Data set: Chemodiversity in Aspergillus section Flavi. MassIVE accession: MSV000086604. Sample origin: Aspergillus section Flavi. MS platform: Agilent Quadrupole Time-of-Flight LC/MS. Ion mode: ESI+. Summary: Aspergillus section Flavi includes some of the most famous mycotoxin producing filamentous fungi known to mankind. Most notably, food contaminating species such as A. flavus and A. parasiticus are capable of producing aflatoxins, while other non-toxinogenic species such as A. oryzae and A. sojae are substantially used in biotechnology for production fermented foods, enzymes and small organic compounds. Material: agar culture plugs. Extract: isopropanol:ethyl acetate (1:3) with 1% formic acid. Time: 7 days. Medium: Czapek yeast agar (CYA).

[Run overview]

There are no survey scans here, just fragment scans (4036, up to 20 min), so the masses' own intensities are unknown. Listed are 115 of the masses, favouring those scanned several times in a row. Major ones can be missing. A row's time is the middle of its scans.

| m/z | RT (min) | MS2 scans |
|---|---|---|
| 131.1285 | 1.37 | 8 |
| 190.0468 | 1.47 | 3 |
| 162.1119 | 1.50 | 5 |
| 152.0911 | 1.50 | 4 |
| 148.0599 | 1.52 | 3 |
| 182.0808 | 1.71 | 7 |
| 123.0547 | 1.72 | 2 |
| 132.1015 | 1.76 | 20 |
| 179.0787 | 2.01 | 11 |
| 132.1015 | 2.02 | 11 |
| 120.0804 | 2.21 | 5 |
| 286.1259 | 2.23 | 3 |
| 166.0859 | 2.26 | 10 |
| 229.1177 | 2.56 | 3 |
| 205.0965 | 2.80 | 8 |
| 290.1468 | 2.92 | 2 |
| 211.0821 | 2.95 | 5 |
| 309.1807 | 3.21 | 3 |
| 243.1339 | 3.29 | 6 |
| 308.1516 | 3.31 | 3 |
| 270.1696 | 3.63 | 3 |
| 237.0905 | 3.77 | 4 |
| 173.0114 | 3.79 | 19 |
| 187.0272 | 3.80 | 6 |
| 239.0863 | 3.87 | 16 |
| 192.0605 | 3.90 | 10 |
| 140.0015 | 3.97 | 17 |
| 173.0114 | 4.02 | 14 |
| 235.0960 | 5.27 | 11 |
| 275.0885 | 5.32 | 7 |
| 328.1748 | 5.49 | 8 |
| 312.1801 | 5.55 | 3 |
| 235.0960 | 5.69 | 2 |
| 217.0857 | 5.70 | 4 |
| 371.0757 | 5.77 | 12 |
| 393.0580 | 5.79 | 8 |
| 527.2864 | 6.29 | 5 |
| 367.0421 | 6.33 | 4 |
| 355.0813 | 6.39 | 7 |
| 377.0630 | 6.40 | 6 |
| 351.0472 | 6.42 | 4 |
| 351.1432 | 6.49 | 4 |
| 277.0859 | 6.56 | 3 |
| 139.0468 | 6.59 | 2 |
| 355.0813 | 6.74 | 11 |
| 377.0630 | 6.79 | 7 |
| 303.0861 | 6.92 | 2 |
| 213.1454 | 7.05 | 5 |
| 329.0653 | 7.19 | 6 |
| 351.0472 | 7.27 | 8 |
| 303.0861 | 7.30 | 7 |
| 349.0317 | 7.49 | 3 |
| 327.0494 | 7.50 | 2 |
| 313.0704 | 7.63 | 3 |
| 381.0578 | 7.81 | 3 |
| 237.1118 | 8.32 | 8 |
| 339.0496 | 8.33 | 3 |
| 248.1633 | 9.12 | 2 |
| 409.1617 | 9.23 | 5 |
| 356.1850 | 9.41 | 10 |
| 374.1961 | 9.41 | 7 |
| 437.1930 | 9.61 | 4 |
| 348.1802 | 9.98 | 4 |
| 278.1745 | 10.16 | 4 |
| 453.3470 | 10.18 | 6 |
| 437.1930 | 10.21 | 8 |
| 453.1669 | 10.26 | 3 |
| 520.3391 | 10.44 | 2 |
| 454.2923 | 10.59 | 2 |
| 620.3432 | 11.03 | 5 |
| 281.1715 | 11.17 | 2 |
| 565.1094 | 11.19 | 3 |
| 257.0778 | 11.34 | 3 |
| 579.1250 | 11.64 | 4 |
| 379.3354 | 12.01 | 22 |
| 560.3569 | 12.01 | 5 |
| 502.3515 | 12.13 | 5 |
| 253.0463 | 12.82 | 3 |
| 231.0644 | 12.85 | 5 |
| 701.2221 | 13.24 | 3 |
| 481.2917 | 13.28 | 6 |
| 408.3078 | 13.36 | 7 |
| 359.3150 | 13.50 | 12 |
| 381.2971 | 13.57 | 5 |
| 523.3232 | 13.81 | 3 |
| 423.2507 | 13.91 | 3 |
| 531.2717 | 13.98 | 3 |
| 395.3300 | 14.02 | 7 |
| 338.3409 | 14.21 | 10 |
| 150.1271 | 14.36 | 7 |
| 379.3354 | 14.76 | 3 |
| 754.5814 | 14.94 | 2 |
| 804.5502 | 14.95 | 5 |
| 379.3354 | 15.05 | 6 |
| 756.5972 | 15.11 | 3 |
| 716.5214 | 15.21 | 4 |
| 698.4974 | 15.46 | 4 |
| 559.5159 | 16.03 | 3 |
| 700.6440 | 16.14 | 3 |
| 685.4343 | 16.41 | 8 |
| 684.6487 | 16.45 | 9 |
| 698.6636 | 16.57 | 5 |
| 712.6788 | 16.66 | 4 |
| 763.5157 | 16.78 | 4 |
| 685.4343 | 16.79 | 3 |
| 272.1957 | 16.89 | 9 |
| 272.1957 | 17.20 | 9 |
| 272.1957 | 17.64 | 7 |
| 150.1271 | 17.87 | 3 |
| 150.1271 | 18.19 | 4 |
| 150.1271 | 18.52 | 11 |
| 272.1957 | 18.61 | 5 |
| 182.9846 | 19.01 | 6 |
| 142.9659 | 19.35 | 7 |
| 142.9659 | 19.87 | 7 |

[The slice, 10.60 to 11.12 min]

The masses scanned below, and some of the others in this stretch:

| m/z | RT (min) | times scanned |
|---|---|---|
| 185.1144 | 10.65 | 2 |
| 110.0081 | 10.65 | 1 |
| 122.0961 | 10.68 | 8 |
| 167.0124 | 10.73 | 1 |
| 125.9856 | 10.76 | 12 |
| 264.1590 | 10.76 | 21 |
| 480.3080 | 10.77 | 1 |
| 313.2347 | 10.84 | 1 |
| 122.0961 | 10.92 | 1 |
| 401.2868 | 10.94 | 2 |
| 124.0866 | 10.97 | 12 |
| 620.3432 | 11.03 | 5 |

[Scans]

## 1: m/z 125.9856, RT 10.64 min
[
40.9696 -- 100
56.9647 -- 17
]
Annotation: Likely inorganic or metal-containing ion. This scan alone may not settle the call. Estimated probability 0.78.

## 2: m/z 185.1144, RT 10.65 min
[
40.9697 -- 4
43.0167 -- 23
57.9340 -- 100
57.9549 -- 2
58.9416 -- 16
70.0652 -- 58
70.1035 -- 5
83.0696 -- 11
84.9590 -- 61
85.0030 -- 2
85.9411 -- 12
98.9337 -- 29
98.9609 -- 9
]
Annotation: Likely inorganic or metal-containing ion. This scan alone may not settle the call. Estimated probability 0.78.

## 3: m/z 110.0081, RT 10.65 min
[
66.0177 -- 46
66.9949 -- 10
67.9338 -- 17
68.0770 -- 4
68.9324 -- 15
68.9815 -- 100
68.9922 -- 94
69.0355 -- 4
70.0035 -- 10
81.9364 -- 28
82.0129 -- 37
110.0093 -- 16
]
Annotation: Ion formula probably CH4NO5+. Much of the strong signal is not assigned to this ion.

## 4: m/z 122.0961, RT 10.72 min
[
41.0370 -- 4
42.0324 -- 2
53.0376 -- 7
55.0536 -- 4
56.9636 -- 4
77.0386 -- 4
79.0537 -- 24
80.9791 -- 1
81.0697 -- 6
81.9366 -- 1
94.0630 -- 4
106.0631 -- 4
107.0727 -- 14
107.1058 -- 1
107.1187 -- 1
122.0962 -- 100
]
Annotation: Likely formula C8H11N ([M+H]+, ion C8H12N+). Estimated probability 0.93. Class: Pyridines and derivatives. This scan alone may not settle the call.
Annotated peaks: 122.0962 C8H12N+ precursor; 107.0727 C7H9N+•; 81.0697 C6H9+; 79.0537 C6H7+; 77.0386 C6H5+; 55.0536 C4H7+; 53.0376 C4H5+
Structure candidates for C8H11N [M+H]+, most likely first: 2,4,6-Trimethylpyridine, Cc1cc(C)nc(C)c1, p=0.26; 2,3,6-trimethylpyridine, Cc1ccc(C)c(C)n1, p=0.06; 2,3,5-Trimethylpyridine, Cc1cnc(C)c(C)c1, p=0.04; none of these, p=0.64

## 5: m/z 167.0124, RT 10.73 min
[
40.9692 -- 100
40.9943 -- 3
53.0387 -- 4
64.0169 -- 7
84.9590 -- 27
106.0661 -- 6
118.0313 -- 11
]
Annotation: Likely inorganic or metal-containing ion. Estimated probability 0.80.

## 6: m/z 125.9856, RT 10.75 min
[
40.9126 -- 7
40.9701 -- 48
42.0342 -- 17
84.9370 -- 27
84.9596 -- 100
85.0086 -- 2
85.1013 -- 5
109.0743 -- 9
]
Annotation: Likely inorganic or metal-containing ion. Estimated probability 0.80.

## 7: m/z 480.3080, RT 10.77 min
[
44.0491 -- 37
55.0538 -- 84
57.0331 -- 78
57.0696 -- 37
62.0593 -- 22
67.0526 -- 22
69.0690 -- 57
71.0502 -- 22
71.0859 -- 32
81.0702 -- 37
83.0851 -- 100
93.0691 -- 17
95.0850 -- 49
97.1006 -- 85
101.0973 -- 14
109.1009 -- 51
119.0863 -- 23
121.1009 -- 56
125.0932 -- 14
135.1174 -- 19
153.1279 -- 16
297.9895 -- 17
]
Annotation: Likely the lipid LPE 18:1 (C23H46NO7P, [M+H]+). Estimated probability 0.83.
Annotated peaks: 153.1279 C10H17O+; 135.1174 C10H15+; 121.1009 C9H13+; 119.0863 C9H11+; 109.1009 C8H13+; 97.1006 C7H13+; 95.0850 C7H11+; 93.0691 C7H9+; 83.0851 C6H11+; 81.0702 C6H9+; 71.0859 C5H11+; 69.0690 C5H9+; 62.0593 C2H8NO+; 57.0696 C4H9+; 57.0331 C3H5O+; 55.0538 C4H7+; 44.0491 C2H6N+

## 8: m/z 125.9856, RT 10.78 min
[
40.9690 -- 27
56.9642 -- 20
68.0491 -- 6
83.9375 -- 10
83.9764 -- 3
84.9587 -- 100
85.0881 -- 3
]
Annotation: Likely inorganic or metal-containing ion. Estimated probability 0.80.

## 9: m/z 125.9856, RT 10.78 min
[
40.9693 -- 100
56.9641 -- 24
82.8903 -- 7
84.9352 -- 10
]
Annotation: Likely inorganic or metal-containing ion. This scan alone may not settle the call. Estimated probability 0.78.

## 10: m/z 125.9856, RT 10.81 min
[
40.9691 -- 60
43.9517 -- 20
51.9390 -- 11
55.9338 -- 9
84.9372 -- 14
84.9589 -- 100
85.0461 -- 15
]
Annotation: Likely inorganic or metal-containing ion. This scan alone may not settle the call. Estimated probability 0.78.

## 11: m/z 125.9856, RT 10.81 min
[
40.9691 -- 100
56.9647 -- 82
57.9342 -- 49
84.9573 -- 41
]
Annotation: Likely inorganic or metal-containing ion. Estimated probability 0.65.

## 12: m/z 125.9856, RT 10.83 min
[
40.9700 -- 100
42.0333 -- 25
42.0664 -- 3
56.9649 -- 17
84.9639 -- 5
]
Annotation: Likely inorganic or metal-containing ion. Estimated probability 0.65.

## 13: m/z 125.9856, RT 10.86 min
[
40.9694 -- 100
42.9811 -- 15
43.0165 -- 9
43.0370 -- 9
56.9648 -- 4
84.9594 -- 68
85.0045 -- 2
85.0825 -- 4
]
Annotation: Likely inorganic or metal-containing ion. Estimated probability 0.80.

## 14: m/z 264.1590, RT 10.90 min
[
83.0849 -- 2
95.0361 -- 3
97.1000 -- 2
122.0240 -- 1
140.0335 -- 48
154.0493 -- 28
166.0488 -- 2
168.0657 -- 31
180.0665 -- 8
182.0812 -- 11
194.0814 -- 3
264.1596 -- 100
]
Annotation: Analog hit: 2-hydroxy-6,6a,8,10-tetramethyl-6,7,8,9,10,10a-hexahydroisochromeno[4,3-c]pyridin-1-one | CC1CC(C)C2c3c(ccn(O)c3=O)OC(C)C2(C)C1 | [M+H]+ | delta -14.0157 | -CH2. That gives C15H21NO3 ([M+H]+). Reads as one CH2 fewer (demethylated form or lower homolog). The link is tentative.
Annotated peaks: 264.1596 C15H22NO3+ precursor; 194.0814 C10H12NO3+; 182.0812 C9H12NO3+; 168.0657 C8H10NO3+; 166.0488 C8H8NO3+; 154.0493 C7H8NO3+; 140.0335 C6H6NO3+; 122.0240 C6H4NO2+

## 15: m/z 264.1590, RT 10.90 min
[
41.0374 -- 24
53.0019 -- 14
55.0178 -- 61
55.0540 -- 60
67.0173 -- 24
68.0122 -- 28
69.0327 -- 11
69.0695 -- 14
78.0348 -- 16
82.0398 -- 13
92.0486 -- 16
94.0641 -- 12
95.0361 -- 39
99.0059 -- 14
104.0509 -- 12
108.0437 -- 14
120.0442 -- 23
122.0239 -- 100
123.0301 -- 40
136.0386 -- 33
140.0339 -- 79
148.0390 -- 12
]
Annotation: Likely formula C15H21NO3 ([M+H]+, ion C15H22NO3+). Estimated probability 0.93.
Annotated peaks: 148.0390 C8H6NO2+; 140.0339 C6H6NO3+; 136.0386 C7H6NO2+; 122.0239 C6H4NO2+; 120.0442 C7H6NO+; 108.0437 C6H6NO+; 95.0361 C5H5NO+•; 94.0641 C6H8N+; 92.0486 C6H6N+; 69.0695 C5H9+; 69.0327 C4H5O+; 68.0122 C3H2NO+; 67.0173 C4H3O+; 55.0540 C4H7+; 55.0178 C3H3O+; 53.0019 C3HO+
Structure candidates for C15H21NO3 [M+H]+, most likely first: Pyridoxatin, C=CC1CC(C)CC(C)C1c1c(O)ccn(O)c1=O, p=0.48; C=C(C)C1CCC(C)CC1c1c(O)ccn(O)c1=O, p=0.06; CC1CCC2C(C1)c1c(ccn(O)c1=O)OC2(C)C, p=0.06; none of these, p=0.40

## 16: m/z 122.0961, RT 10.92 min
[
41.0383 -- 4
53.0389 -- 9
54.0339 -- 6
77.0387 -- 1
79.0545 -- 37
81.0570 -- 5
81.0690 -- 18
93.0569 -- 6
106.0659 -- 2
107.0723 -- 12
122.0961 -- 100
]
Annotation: Composition C8H12N+; not identified further. Estimated probability 1.00.
Annotated peaks: 122.0961 C8H12N+ precursor; 107.0723 C7H9N+•; 106.0659 C7H8N+; 93.0569 C6H7N+•; 81.0690 C6H9+; 79.0545 C6H7+; 54.0339 C3H4N+; 53.0389 C4H5+; 41.0383 C3H5+

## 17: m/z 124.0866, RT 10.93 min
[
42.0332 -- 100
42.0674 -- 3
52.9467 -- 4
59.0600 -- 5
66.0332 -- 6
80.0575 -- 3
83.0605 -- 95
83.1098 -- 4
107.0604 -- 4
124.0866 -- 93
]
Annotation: Composition C6H10N3+; not identified further. Estimated probability 0.98.
Annotated peaks: 124.0866 C6H10N3+ precursor; 107.0604 C6H7N2+; 83.0605 C4H7N2+; 66.0332 C4H4N+; 59.0600 C2H7N2+; 42.0332 C2H4N+

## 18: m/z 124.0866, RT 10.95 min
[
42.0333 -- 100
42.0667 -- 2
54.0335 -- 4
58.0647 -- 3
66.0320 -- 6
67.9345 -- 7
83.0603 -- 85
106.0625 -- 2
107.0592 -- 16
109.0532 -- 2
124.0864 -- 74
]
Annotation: Composition C6H10N3+; not identified further. Estimated probability 1.00.
Annotated peaks: 124.0864 C6H10N3+ precursor; 83.0603 C4H7N2+; 42.0333 C2H4N+

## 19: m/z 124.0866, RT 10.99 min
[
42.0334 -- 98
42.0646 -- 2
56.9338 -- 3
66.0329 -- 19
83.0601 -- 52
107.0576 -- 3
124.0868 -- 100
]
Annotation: Composition C6H10N3+; not identified further. Estimated probability 0.98.
Annotated peaks: 124.0868 C6H10N3+ precursor; 83.0601 C4H7N2+; 66.0329 C4H4N+; 42.0334 C2H4N+

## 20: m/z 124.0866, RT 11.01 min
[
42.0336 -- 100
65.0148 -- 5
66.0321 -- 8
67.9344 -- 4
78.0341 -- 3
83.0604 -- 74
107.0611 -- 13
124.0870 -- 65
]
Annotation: Composition C6H10N3+; not identified further. Estimated probability 1.00.
Annotated peaks: 124.0870 C6H10N3+ precursor; 107.0611 C6H7N2+; 83.0604 C4H7N2+; 42.0336 C2H4N+

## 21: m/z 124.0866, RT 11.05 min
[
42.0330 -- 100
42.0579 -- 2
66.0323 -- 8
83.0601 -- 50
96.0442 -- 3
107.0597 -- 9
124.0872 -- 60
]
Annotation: Composition C6H10N3+; not identified further. Estimated probability 1.00.
Annotated peaks: 124.0872 C6H10N3+ precursor; 107.0597 C6H7N2+; 83.0601 C4H7N2+; 42.0330 C2H4N+

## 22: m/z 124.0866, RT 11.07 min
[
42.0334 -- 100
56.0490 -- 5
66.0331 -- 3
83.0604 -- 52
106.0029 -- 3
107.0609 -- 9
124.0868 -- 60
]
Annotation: Composition C6H10N3+; not identified further. Estimated probability 1.00.
Annotated peaks: 124.0868 C6H10N3+ precursor; 107.0609 C6H7N2+; 83.0604 C4H7N2+; 56.0490 C3H6N+; 42.0334 C2H4N+

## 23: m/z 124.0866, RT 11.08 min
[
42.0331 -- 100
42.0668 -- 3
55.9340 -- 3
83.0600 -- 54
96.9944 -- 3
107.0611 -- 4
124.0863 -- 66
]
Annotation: Composition C6H10N3+; not identified further. Estimated probability 1.00.
Annotated peaks: 124.0863 C6H10N3+ precursor; 107.0611 C6H7N2+; 83.0600 C4H7N2+; 42.0331 C2H4N+

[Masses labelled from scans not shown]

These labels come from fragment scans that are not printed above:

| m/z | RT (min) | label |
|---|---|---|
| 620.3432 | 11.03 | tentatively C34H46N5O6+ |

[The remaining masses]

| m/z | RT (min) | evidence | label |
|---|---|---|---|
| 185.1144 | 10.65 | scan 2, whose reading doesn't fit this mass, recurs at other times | unknown (perhaps background, or a peak's tail) |
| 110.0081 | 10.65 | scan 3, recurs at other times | tentatively CH4NO5+ (the spectrum may be mixed) (perhaps background, or a peak's tail) |
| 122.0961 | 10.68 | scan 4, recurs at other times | probably C8H11N [M+H]+ (perhaps background, or a peak's tail) |
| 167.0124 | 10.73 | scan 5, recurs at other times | probably an inorganic or metal-containing ion (perhaps background, or a peak's tail) |
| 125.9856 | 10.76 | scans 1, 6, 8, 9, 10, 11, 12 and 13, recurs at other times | probably an inorganic or metal-containing ion (perhaps background, or a peak's tail) |
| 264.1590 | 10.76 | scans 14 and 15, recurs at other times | probably C15H21NO3 [M+H]+ (perhaps background, or a peak's tail) |
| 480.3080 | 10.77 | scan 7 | likely LPE 18:1, C23H46NO7P [M+H]+ |
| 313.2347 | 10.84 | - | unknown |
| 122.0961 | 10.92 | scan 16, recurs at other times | C8H12N+ (perhaps background, or a peak's tail) |
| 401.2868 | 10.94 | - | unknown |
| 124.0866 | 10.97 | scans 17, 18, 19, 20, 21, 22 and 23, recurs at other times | C6H10N3+ (perhaps background, or a peak's tail) |